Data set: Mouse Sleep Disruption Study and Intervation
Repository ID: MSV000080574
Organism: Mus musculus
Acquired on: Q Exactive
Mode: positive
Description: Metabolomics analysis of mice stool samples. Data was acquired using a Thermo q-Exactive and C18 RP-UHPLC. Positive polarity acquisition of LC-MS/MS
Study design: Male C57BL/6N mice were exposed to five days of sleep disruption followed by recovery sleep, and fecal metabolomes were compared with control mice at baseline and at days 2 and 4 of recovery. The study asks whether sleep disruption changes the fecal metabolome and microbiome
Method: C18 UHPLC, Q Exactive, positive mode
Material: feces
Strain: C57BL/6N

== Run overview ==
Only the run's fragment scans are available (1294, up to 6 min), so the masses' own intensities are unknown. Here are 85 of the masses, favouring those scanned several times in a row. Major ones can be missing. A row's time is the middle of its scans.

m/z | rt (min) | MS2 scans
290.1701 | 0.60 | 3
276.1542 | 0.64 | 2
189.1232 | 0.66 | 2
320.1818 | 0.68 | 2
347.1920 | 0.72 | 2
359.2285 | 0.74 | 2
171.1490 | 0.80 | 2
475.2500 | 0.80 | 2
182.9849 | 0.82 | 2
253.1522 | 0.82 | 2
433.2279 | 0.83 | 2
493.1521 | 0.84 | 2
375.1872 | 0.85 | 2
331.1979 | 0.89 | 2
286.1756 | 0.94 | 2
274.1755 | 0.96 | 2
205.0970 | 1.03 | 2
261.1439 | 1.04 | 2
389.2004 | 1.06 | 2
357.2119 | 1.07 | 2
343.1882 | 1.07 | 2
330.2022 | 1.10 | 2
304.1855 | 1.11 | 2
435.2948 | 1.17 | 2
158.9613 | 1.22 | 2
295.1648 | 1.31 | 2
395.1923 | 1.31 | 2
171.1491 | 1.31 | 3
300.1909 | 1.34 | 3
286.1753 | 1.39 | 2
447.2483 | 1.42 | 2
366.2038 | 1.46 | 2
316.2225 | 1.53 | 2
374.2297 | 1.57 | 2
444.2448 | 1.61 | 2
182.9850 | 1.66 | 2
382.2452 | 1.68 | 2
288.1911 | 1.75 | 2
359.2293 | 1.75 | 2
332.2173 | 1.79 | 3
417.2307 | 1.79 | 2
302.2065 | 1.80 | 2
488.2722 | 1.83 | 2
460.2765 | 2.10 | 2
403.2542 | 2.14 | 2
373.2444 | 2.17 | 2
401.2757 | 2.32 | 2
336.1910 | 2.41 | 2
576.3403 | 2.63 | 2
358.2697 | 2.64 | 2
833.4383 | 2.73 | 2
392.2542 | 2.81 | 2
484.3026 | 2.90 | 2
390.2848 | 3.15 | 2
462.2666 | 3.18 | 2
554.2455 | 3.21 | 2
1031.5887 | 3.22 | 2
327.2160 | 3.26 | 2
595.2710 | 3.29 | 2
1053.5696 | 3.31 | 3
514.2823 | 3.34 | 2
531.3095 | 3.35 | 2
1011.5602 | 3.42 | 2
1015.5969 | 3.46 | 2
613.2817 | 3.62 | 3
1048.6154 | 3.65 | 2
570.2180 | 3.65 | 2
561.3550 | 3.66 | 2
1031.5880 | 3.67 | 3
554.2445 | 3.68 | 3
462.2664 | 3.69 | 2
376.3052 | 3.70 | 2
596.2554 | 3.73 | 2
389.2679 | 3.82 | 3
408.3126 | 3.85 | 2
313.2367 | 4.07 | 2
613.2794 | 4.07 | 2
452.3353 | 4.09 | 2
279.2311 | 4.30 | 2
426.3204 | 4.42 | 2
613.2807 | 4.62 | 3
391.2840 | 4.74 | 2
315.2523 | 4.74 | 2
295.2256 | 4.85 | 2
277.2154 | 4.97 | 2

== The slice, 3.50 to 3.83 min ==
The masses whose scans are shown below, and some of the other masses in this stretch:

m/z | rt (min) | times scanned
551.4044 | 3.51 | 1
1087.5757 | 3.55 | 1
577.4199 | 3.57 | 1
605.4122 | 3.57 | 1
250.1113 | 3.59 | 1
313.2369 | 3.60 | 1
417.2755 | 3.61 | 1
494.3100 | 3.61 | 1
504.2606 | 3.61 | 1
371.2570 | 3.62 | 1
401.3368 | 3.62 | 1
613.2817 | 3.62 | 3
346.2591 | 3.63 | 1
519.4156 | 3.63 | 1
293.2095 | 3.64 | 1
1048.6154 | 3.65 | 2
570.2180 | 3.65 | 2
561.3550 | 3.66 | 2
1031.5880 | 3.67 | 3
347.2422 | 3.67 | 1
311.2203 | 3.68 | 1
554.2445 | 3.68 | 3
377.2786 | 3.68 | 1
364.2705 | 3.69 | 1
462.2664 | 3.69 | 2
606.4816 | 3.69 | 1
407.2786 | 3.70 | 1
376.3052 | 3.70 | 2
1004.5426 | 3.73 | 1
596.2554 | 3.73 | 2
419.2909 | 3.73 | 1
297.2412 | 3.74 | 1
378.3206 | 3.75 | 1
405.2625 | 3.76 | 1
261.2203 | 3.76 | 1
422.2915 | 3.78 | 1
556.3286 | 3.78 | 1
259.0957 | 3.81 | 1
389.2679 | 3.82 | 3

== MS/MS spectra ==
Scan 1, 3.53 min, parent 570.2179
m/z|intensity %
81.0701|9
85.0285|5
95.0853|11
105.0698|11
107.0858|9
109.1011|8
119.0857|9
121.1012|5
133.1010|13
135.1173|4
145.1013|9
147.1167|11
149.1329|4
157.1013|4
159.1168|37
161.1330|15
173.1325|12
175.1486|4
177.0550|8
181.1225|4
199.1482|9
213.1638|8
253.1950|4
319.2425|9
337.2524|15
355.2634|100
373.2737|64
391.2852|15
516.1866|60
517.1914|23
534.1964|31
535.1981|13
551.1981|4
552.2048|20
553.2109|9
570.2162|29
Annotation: Precursor loses 2 H2O to 534.1964, 3 H2O to 516.1866. Low-mass fragments fit 173.1325 C13H17+, 161.1330 C12H17+, 159.1168 C12H15+, 147.1167 C11H15+, 145.1013 C11H13+, 133.1010 C10H13+, 119.0857 C9H11+, 109.1011 C8H13+, 107.0858 C8H11+, 105.0698 C8H9+, 95.0853 C7H11+, 81.0701 C6H9+. No formula scored well. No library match.

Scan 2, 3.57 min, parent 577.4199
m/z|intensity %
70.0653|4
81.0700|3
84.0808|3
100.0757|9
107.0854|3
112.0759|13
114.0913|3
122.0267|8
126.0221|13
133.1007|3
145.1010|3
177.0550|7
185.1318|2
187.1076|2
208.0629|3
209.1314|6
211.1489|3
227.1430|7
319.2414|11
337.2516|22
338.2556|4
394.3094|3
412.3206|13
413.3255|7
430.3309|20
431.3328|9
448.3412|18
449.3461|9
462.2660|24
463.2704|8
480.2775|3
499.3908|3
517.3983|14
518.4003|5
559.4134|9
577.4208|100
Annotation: Best ion formula, uncertain: C33H57N2O6+. Estimated probability 0.54.
Assigned peaks:
70.0653: C4H8N+
81.0700: C6H9+
84.0808: C5H10N+
100.0757: C5H10NO+
107.0854: C8H11+
112.0759: C6H10NO+
114.0913: C6H12NO+
133.1007: C10H13+
145.1010: C11H13+
177.0550: C10H9O3+
185.1318: C14H17+
187.1076: C8H15N2O3+
208.0629: C13H8N2O+•
209.1314: C16H17+
211.1489: C16H19+
227.1430: C16H19O+
394.3094: C24H42O4+•
412.3206: C27H42NO2+
413.3255: C24H45O5+
430.3309: C27H44NO3+
448.3412: C27H46NO4+
499.3908: C31H51N2O3+ loss of C2H6O3
517.3983: C31H53N2O4+ loss of C2H4O2
559.4134: C33H55N2O5+ loss of H2O
577.4208: C33H57N2O6+ precursor

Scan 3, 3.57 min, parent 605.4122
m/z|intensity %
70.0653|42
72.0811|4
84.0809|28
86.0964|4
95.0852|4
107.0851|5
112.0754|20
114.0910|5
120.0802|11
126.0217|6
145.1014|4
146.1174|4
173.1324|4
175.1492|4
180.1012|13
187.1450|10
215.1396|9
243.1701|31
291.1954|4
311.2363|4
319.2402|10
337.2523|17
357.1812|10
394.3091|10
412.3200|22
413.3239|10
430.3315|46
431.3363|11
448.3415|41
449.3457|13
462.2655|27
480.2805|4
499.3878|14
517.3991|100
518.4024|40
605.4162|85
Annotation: Low-mass fragments fit 120.0802 C8H10N+, 84.0809 C5H10N+, 70.0653 C4H8N+. Possible markers: 84.0809 (lysine or pipecolate immonium), 70.0653 (proline immonium). Candidate ion formulas, none certain: C34H57N2O7+ 0.30. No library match.

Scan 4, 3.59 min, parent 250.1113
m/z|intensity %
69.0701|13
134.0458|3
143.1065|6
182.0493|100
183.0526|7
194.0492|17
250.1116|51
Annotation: [M+H]+ of C11H15N5S; best candidate, uncertain: N-(3-methylbut-2-enyl)-2-methylsulfanyl-7H-purin-6-amine, CSc1nc(NCC=C(C)C)c2[nH]cnc2n1. Estimated probability 0.62.
Ranked candidates for C11H15N5S [M+H]+:
N-(3-methylbut-2-enyl)-2-methylsulfanyl-7H-purin-6-amine, CSc1nc(NCC=C(C)C)c2[nH]cnc2n1 (0.62)
other (0.38)
Assigned peaks:
69.0701: C5H9+
182.0493: C6H8N5S+ loss of C5H8
194.0492: C7H8N5S+ loss of C4H8
250.1116: C11H16N5S+ precursor

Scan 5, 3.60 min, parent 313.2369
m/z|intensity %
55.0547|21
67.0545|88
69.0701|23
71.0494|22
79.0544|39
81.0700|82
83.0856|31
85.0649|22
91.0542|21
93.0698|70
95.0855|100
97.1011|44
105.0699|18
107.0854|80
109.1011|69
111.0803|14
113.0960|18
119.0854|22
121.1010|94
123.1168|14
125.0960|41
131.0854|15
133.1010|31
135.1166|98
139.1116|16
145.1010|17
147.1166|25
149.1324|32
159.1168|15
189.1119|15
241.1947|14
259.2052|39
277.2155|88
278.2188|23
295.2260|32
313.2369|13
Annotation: Tentatively the lipid FA 18:1;O3 (C18H34O5, [M+H-H2O]+). Estimated probability 0.50.
Assigned peaks:
55.0547: C4H7+
67.0545: C5H7+
69.0701: C5H9+
71.0494: C4H7O+
79.0544: C6H7+
81.0700: C6H9+
83.0856: C6H11+
85.0649: C5H9O+
91.0542: C7H7+
93.0698: C7H9+
95.0855: C7H11+
97.1011: C7H13+
105.0699: C8H9+
107.0854: C8H11+
109.1011: C8H13+
111.0803: C7H11O+
113.0960: C7H13O+
119.0854: C9H11+
121.1010: C9H13+
123.1168: C9H15+
125.0960: C8H13O+
131.0854: C10H11+
133.1010: C10H13+
135.1166: C10H15+
139.1116: C9H15O+
145.1010: C11H13+
147.1166: C11H15+
149.1324: C11H17+
159.1168: C12H15+
189.1119: C9H17O4+
241.1947: C18H25+
259.2052: C18H27O+ loss of 3 H2O
277.2155: C18H29O2+ loss of 2 H2O
295.2260: C18H31O3+ loss of H2O
313.2369: C18H33O4+ precursor

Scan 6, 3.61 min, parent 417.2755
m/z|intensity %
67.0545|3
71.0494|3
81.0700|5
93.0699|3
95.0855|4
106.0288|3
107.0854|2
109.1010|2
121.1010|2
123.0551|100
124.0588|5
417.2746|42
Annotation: Low-mass fragments fit 81.0700 C6H9+. Candidate ion formulas, none certain: C24H37N2O4+ 0.27. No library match.

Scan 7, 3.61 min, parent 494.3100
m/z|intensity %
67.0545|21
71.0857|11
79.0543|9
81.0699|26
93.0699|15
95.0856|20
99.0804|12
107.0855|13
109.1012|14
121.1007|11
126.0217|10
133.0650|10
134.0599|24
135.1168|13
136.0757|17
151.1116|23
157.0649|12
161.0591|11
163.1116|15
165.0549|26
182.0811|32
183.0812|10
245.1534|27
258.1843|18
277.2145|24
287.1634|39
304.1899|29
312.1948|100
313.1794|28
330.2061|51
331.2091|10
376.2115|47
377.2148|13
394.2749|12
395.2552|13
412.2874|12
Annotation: C27H44NO7+; most likely C27H43NO7 as [M+H]+. No structure assigned. Estimated probability 0.72.
Assigned peaks:
67.0545: C5H7+
71.0857: C5H11+
79.0543: C6H7+
81.0699: C6H9+
93.0699: C7H9+
95.0856: C7H11+
99.0804: C6H11O+
107.0855: C8H11+
109.1012: C8H13+
121.1007: C9H13+
133.0650: C9H9O+
134.0599: C8H8NO+
135.1168: C10H15+
136.0757: C8H10NO+
151.1116: C10H15O+
157.0649: C11H9O+
161.0591: C10H9O2+
163.1116: C11H15O+
165.0549: C9H9O3+
182.0811: C9H12NO3+
183.0812: C13H11O+
245.1534: C16H21O2+
258.1843: C17H24NO+
277.2145: C18H29O2+
287.1634: C18H23O3+
304.1899: C18H26NO3+
312.1948: C17H28O5+•
330.2061: C20H28NO3+
376.2115: C21H30NO5+
394.2749: C26H36NO2+

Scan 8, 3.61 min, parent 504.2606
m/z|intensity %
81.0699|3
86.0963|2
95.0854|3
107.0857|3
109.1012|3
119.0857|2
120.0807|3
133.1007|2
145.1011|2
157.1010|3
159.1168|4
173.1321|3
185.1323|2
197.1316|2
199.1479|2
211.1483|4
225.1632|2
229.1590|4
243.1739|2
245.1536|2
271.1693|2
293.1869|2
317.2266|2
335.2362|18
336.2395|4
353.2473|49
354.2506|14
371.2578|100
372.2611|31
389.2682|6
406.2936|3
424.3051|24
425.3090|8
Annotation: Best ion formula, uncertain: C24H42NO8S+.

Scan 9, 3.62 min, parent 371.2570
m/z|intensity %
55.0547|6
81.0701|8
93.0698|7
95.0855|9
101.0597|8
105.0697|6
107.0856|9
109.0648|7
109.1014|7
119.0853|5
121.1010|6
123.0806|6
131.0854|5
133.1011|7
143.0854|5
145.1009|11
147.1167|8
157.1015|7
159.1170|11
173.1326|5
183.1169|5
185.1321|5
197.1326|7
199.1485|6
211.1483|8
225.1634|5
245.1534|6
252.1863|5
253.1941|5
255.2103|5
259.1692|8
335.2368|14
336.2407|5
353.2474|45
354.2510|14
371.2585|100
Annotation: Ion formula C24H35O3+; adduct and structure open. Estimated probability 1.00. Class: Steroids and steroid derivatives.
Assigned peaks:
55.0547: C4H7+
81.0701: C6H9+
93.0698: C7H9+
95.0855: C7H11+
101.0597: C5H9O2+
105.0697: C8H9+
107.0856: C8H11+
109.0648: C7H9O+
109.1014: C8H13+
119.0853: C9H11+
121.1010: C9H13+
123.0806: C8H11O+
131.0854: C10H11+
133.1011: C10H13+
143.0854: C11H11+
145.1009: C11H13+
147.1167: C11H15+
157.1015: C12H13+
159.1170: C12H15+
173.1326: C13H17+
183.1169: C14H15+
185.1321: C14H17+
197.1326: C15H17+
199.1485: C15H19+
211.1483: C16H19+
225.1634: C17H21+
245.1534: C16H21O2+
252.1863: C19H24+•
253.1941: C19H25+
255.2103: C19H27+
259.1692: C17H23O2+
335.2368: C24H31O+ loss of 2 H2O
353.2474: C24H33O2+ loss of H2O
371.2585: C24H35O3+ precursor

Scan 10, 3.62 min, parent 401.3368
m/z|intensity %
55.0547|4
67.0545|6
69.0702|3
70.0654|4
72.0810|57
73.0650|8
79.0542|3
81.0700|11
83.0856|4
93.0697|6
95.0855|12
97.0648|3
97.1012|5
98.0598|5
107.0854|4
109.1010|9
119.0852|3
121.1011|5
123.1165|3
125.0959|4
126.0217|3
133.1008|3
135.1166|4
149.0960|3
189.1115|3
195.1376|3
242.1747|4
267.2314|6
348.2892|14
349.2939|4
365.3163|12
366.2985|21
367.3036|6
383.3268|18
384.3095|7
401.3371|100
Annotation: C22H45N2O4+; most likely C22H44N2O4 as [M+H]+. No structure assigned. Estimated probability 0.96.
Assigned peaks:
55.0547: C4H7+
67.0545: C5H7+
69.0702: C5H9+
70.0654: C4H8N+
72.0810: C4H10N+
73.0650: C4H9O+
79.0542: C6H7+
81.0700: C6H9+
83.0856: C6H11+
93.0697: C7H9+
95.0855: C7H11+
97.0648: C6H9O+
97.1012: C7H13+
98.0598: C5H8NO+
107.0854: C8H11+
109.1010: C8H13+
119.0852: C9H11+
121.1011: C9H13+
123.1165: C9H15+
125.0959: C8H13O+
133.1008: C10H13+
135.1166: C10H15+
149.0960: C10H13O+
189.1115: C9H17O4+
195.1376: C12H19O2+
242.1747: C13H24NO3+
267.2314: C17H31O2+
348.2892: C22H38NO2+ loss of 2 H2O + NH3
365.3163: C22H41N2O2+ loss of 2 H2O
366.2985: C22H40NO3+ loss of H2O + NH3
383.3268: C22H43N2O3+ loss of H2O
384.3095: C22H42NO4+ loss of NH3
401.3371: C22H45N2O4+ precursor

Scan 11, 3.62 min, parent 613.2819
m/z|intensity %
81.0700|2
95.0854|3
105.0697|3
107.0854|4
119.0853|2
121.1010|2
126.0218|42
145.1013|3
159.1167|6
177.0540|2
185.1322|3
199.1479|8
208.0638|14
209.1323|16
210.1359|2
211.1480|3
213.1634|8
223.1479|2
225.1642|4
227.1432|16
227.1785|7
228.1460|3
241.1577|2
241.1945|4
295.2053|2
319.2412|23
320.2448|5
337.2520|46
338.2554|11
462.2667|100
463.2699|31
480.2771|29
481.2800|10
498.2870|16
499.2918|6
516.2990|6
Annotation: Tentatively 3-Sulfocholyltaurine, CC(CCC(=O)NCCS(=O)(=O)O)C1CCC2C3C(O)CC4CC(OS(=O)(=O)O)CCC4(C)C3CC(O)C12C or a related isomer (C26H45NO10S2, [M+NH4]+). Estimated probability 0.52. Class: Steroids and steroid derivatives.
Ranked candidates for C26H45NO10S2 [M+NH4]+:
3-Sulfocholyltaurine, CC(CCC(=O)NCCS(=O)(=O)O)C1CCC2C3C(O)CC4CC(OS(=O)(=O)O)CCC4(C)C3CC(O)C12C (0.24)
CC(CCC(=O)NCCS(=O)(=O)O)C1CCC2C3C(OS(=O)(=O)O)CC4CC(O)CCC4(C)C3CC(O)C12C (0.14)
CC(CCC(=O)NCCS(=O)(=O)O)C1CCC2C3C(O)CC4CC(O)CCC4(C)C3CC(OS(=O)(=O)O)C12C (in silico) (0.03)
other (0.59)
Assigned peaks:
126.0218: C2H8NO3S+
159.1167: C12H15+
199.1479: C15H19+
208.0638: C7H14NO4S+
213.1634: C16H21+
227.1432: C16H19O+
227.1785: C17H23+
462.2667: C22H40NO9+
480.2771: C22H42NO10+
516.2990: C26H46NO7S+ loss of H3NO3S

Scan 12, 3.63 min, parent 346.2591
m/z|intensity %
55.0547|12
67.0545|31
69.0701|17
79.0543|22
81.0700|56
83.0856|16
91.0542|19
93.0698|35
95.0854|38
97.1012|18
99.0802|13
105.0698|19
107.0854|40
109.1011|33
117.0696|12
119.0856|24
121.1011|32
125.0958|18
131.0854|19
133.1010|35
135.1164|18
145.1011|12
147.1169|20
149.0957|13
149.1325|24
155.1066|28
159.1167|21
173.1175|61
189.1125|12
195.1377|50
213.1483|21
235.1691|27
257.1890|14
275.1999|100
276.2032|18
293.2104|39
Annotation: C18H36NO5+; most likely C18H32O5 as [M+NH4]+. No structure assigned. Estimated probability 0.98. Class: Fatty Acyls.
Assigned peaks:
55.0547: C4H7+
67.0545: C5H7+
69.0701: C5H9+
79.0543: C6H7+
81.0700: C6H9+
83.0856: C6H11+
91.0542: C7H7+
93.0698: C7H9+
95.0854: C7H11+
97.1012: C7H13+
99.0802: C6H11O+
105.0698: C8H9+
107.0854: C8H11+
109.1011: C8H13+
117.0696: C9H9+
119.0856: C9H11+
121.1011: C9H13+
125.0958: C8H13O+
131.0854: C10H11+
133.1010: C10H13+
135.1164: C10H15+
145.1011: C11H13+
147.1169: C11H15+
149.0957: C10H13O+
149.1325: C11H17+
155.1066: C9H15O2+
159.1167: C12H15+
173.1175: C9H17O3+
189.1125: C9H17O4+
213.1483: C12H21O3+
235.1691: C15H23O2+
257.1890: C18H25O+
275.1999: C18H27O2+
293.2104: C18H29O3+ loss of 2 H2O + NH3

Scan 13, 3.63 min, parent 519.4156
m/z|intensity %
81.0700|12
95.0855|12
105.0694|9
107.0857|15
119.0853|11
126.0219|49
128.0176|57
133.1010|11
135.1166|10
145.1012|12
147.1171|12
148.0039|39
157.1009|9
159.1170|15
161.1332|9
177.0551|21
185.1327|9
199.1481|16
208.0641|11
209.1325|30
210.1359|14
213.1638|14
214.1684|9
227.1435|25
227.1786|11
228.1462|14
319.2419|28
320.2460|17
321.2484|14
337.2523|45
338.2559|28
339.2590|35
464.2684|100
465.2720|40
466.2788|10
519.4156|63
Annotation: Ion formula C31H55N2O4+; adduct and structure open. A better scan would help confirm this.

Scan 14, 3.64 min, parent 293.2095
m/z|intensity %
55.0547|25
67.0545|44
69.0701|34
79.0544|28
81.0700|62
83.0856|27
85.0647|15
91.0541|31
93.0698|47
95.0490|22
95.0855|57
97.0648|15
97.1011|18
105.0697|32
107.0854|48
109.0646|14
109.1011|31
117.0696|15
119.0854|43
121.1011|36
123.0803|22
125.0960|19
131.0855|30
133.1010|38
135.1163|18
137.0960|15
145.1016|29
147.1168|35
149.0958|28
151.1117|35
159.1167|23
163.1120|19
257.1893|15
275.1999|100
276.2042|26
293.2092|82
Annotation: Elutes with scan 12, and together they fit one molecule, C18H32O5, as [M+NH4]+ there and [M+H-2H2O]+ here. The ion is then C18H29O3+.
Assigned peaks:
55.0547: C4H7+
67.0545: C5H7+
69.0701: C5H9+
79.0544: C6H7+
81.0700: C6H9+
83.0856: C6H11+
85.0647: C5H9O+
91.0541: C7H7+
93.0698: C7H9+
95.0490: C6H7O+
95.0855: C7H11+
97.0648: C6H9O+
97.1011: C7H13+
105.0697: C8H9+
107.0854: C8H11+
109.0646: C7H9O+
109.1011: C8H13+
117.0696: C9H9+
119.0854: C9H11+
121.1011: C9H13+
123.0803: C8H11O+
125.0960: C8H13O+
131.0855: C10H11+
133.1010: C10H13+
135.1163: C10H15+
137.0960: C9H13O+
145.1016: C11H13+
147.1168: C11H15+
149.0958: C10H13O+
151.1117: C10H15O+
159.1167: C12H15+
163.1120: C11H15O+
257.1893: C18H25O+ loss of 2 H2O
275.1999: C18H27O2+ loss of H2O
293.2092: C18H29O3+ precursor

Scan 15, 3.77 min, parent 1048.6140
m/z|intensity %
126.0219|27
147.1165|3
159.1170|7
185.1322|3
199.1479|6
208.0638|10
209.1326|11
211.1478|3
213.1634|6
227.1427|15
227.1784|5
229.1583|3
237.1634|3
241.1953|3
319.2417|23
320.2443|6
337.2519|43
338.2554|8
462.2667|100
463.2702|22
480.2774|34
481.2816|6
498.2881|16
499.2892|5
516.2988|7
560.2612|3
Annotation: Likely taurohyocholic acid, CC(CCC(=O)NCCS(=O)(=O)O)C1CCC2C3C(O)C(O)C4CC(O)CCC4(C)C3CCC12C or a close isomer (C26H45NO7S, [2M+NH4]+). Estimated probability 0.73. Class: Steroids and steroid derivatives. Another ion of the same compound would help confirm this.
Assigned peaks:
126.0219: C2H8NO3S+
159.1170: C12H15+
199.1479: C15H19+
208.0638: C7H14NO4S+
213.1634: C16H21+
227.1427: C16H19O+
227.1784: C17H23+

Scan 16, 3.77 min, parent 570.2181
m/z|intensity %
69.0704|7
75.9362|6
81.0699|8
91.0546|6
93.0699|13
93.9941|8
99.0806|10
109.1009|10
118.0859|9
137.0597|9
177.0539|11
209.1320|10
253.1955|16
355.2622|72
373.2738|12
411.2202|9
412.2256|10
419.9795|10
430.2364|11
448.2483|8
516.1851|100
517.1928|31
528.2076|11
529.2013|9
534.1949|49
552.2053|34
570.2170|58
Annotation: Precursor loses C2H2O to 528.2076, 3 H2O to 516.1851. Low-mass fragments fit 118.0859 C5H12NO2+, 109.1009 C8H13+, 99.0806 C6H11O+, 93.0699 C7H9+, 91.0546 C7H7+, 81.0699 C6H9+, 69.0704 C5H9+. Candidate ion formulas, none certain: C30H36NO8S+ 0.14. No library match.

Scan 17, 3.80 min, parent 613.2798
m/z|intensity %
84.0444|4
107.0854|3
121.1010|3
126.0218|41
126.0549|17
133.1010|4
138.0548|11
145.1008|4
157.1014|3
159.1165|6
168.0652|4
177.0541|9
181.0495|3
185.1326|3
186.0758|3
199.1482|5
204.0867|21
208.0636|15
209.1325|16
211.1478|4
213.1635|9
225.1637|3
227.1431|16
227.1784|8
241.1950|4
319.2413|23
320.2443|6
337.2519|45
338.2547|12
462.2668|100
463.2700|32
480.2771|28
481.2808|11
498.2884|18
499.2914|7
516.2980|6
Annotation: Tentatively 3-Sulfocholyltaurine, CC(CCC(=O)NCCS(=O)(=O)O)C1CCC2C3C(O)CC4CC(OS(=O)(=O)O)CCC4(C)C3CC(O)C12C or a related isomer (C26H45NO10S2, [M+NH4]+). Estimated probability 0.52. Class: Steroids and steroid derivatives.
Ranked candidates for C26H45NO10S2 [M+NH4]+:
3-Sulfocholyltaurine, CC(CCC(=O)NCCS(=O)(=O)O)C1CCC2C3C(O)CC4CC(OS(=O)(=O)O)CCC4(C)C3CC(O)C12C (0.23)
CC(CCC(=O)NCCS(=O)(=O)O)C1CCC2C3C(OS(=O)(=O)O)CC4CC(O)CCC4(C)C3CC(O)C12C (0.14)
CC(CCC(=O)NCCS(=O)(=O)O)C1CCC2C3C(O)CC4CC(O)CCC4(C)C3CC(OS(=O)(=O)O)C12C (in silico) (0.03)
other (0.60)
Assigned peaks:
84.0444: C4H6NO+
126.0218: C2H8NO3S+
126.0549: C6H8NO2+
138.0548: C7H8NO2+
159.1165: C12H15+
168.0652: C8H10NO3+
177.0541: C10H9O3+
199.1482: C15H19+
208.0636: C7H14NO4S+
213.1635: C16H21+
227.1431: C16H19O+
227.1784: C17H23+
462.2668: C22H40NO9+
480.2771: C22H42NO10+
498.2884: C23H48NO6S2+
516.2980: C26H46NO7S+ loss of H3NO3S

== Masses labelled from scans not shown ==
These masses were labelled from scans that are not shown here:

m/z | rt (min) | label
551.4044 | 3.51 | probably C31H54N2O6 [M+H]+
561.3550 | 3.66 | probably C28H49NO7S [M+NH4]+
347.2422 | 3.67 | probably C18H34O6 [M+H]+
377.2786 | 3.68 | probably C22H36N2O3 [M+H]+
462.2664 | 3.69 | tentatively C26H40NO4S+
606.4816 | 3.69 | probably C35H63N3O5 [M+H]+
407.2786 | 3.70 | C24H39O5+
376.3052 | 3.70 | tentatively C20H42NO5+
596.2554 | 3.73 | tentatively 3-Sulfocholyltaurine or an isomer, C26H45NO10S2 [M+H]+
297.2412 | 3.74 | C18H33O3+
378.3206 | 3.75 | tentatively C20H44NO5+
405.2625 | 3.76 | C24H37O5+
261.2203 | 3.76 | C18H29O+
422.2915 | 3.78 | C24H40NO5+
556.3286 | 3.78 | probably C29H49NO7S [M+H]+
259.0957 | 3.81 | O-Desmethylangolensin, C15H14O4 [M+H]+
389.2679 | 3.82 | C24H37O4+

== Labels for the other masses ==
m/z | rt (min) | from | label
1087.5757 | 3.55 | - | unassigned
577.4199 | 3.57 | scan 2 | tentatively C33H57N2O6+
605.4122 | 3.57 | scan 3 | unassigned
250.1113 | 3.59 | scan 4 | tentatively N-(3-methylbut-2-enyl)-2-methylsulfanyl-7H-purin-6-amine, C11H15N5S [M+H]+
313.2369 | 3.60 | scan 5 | tentatively FA 18:1;O3, C18H34O5 [M+H-H2O]+
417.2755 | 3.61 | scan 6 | unassigned
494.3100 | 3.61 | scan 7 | probably C27H43NO7 [M+H]+
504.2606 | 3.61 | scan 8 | tentatively C24H42NO8S+
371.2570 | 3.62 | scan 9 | C24H35O3+
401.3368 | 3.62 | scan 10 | probably C22H44N2O4 [M+H]+
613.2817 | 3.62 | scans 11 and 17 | tentatively 3-Sulfocholyltaurine or an isomer, C26H45NO10S2 [M+NH4]+
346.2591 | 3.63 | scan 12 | probably C18H32O5 [M+NH4]+
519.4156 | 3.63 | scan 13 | probably C31H55N2O4+
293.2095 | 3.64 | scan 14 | C18H29O3+
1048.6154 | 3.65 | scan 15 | likely taurohyocholic acid or an isomer, C26H45NO7S [2M+NH4]+
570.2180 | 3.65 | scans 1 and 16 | unassigned
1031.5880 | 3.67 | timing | probably [2M+H]+ of the molecule that gives 1048.6154 (likely taurohyocholic acid or an isomer)
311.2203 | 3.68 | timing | probably [M+H-2H2O]+ of the molecule that gives 347.2422 (C18H34O6)
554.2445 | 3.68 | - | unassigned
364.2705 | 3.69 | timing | probably [M+NH4]+ of the molecule that gives 347.2422 (C18H34O6)
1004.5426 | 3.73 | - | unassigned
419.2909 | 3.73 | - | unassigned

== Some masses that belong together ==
- At 3.65 min, 2 masses probably come from one molecule, likely taurohyocholic acid or an isomer (C26H45NO7S): 1048.6154 [2M+NH4]+ and 1031.5880 [2M+H]+.
- At 3.67 min, 3 masses probably come from one molecule, C18H34O6: 347.2422 [M+H]+, 364.2705 [M+NH4]+ and 311.2203 [M+H-2H2O]+.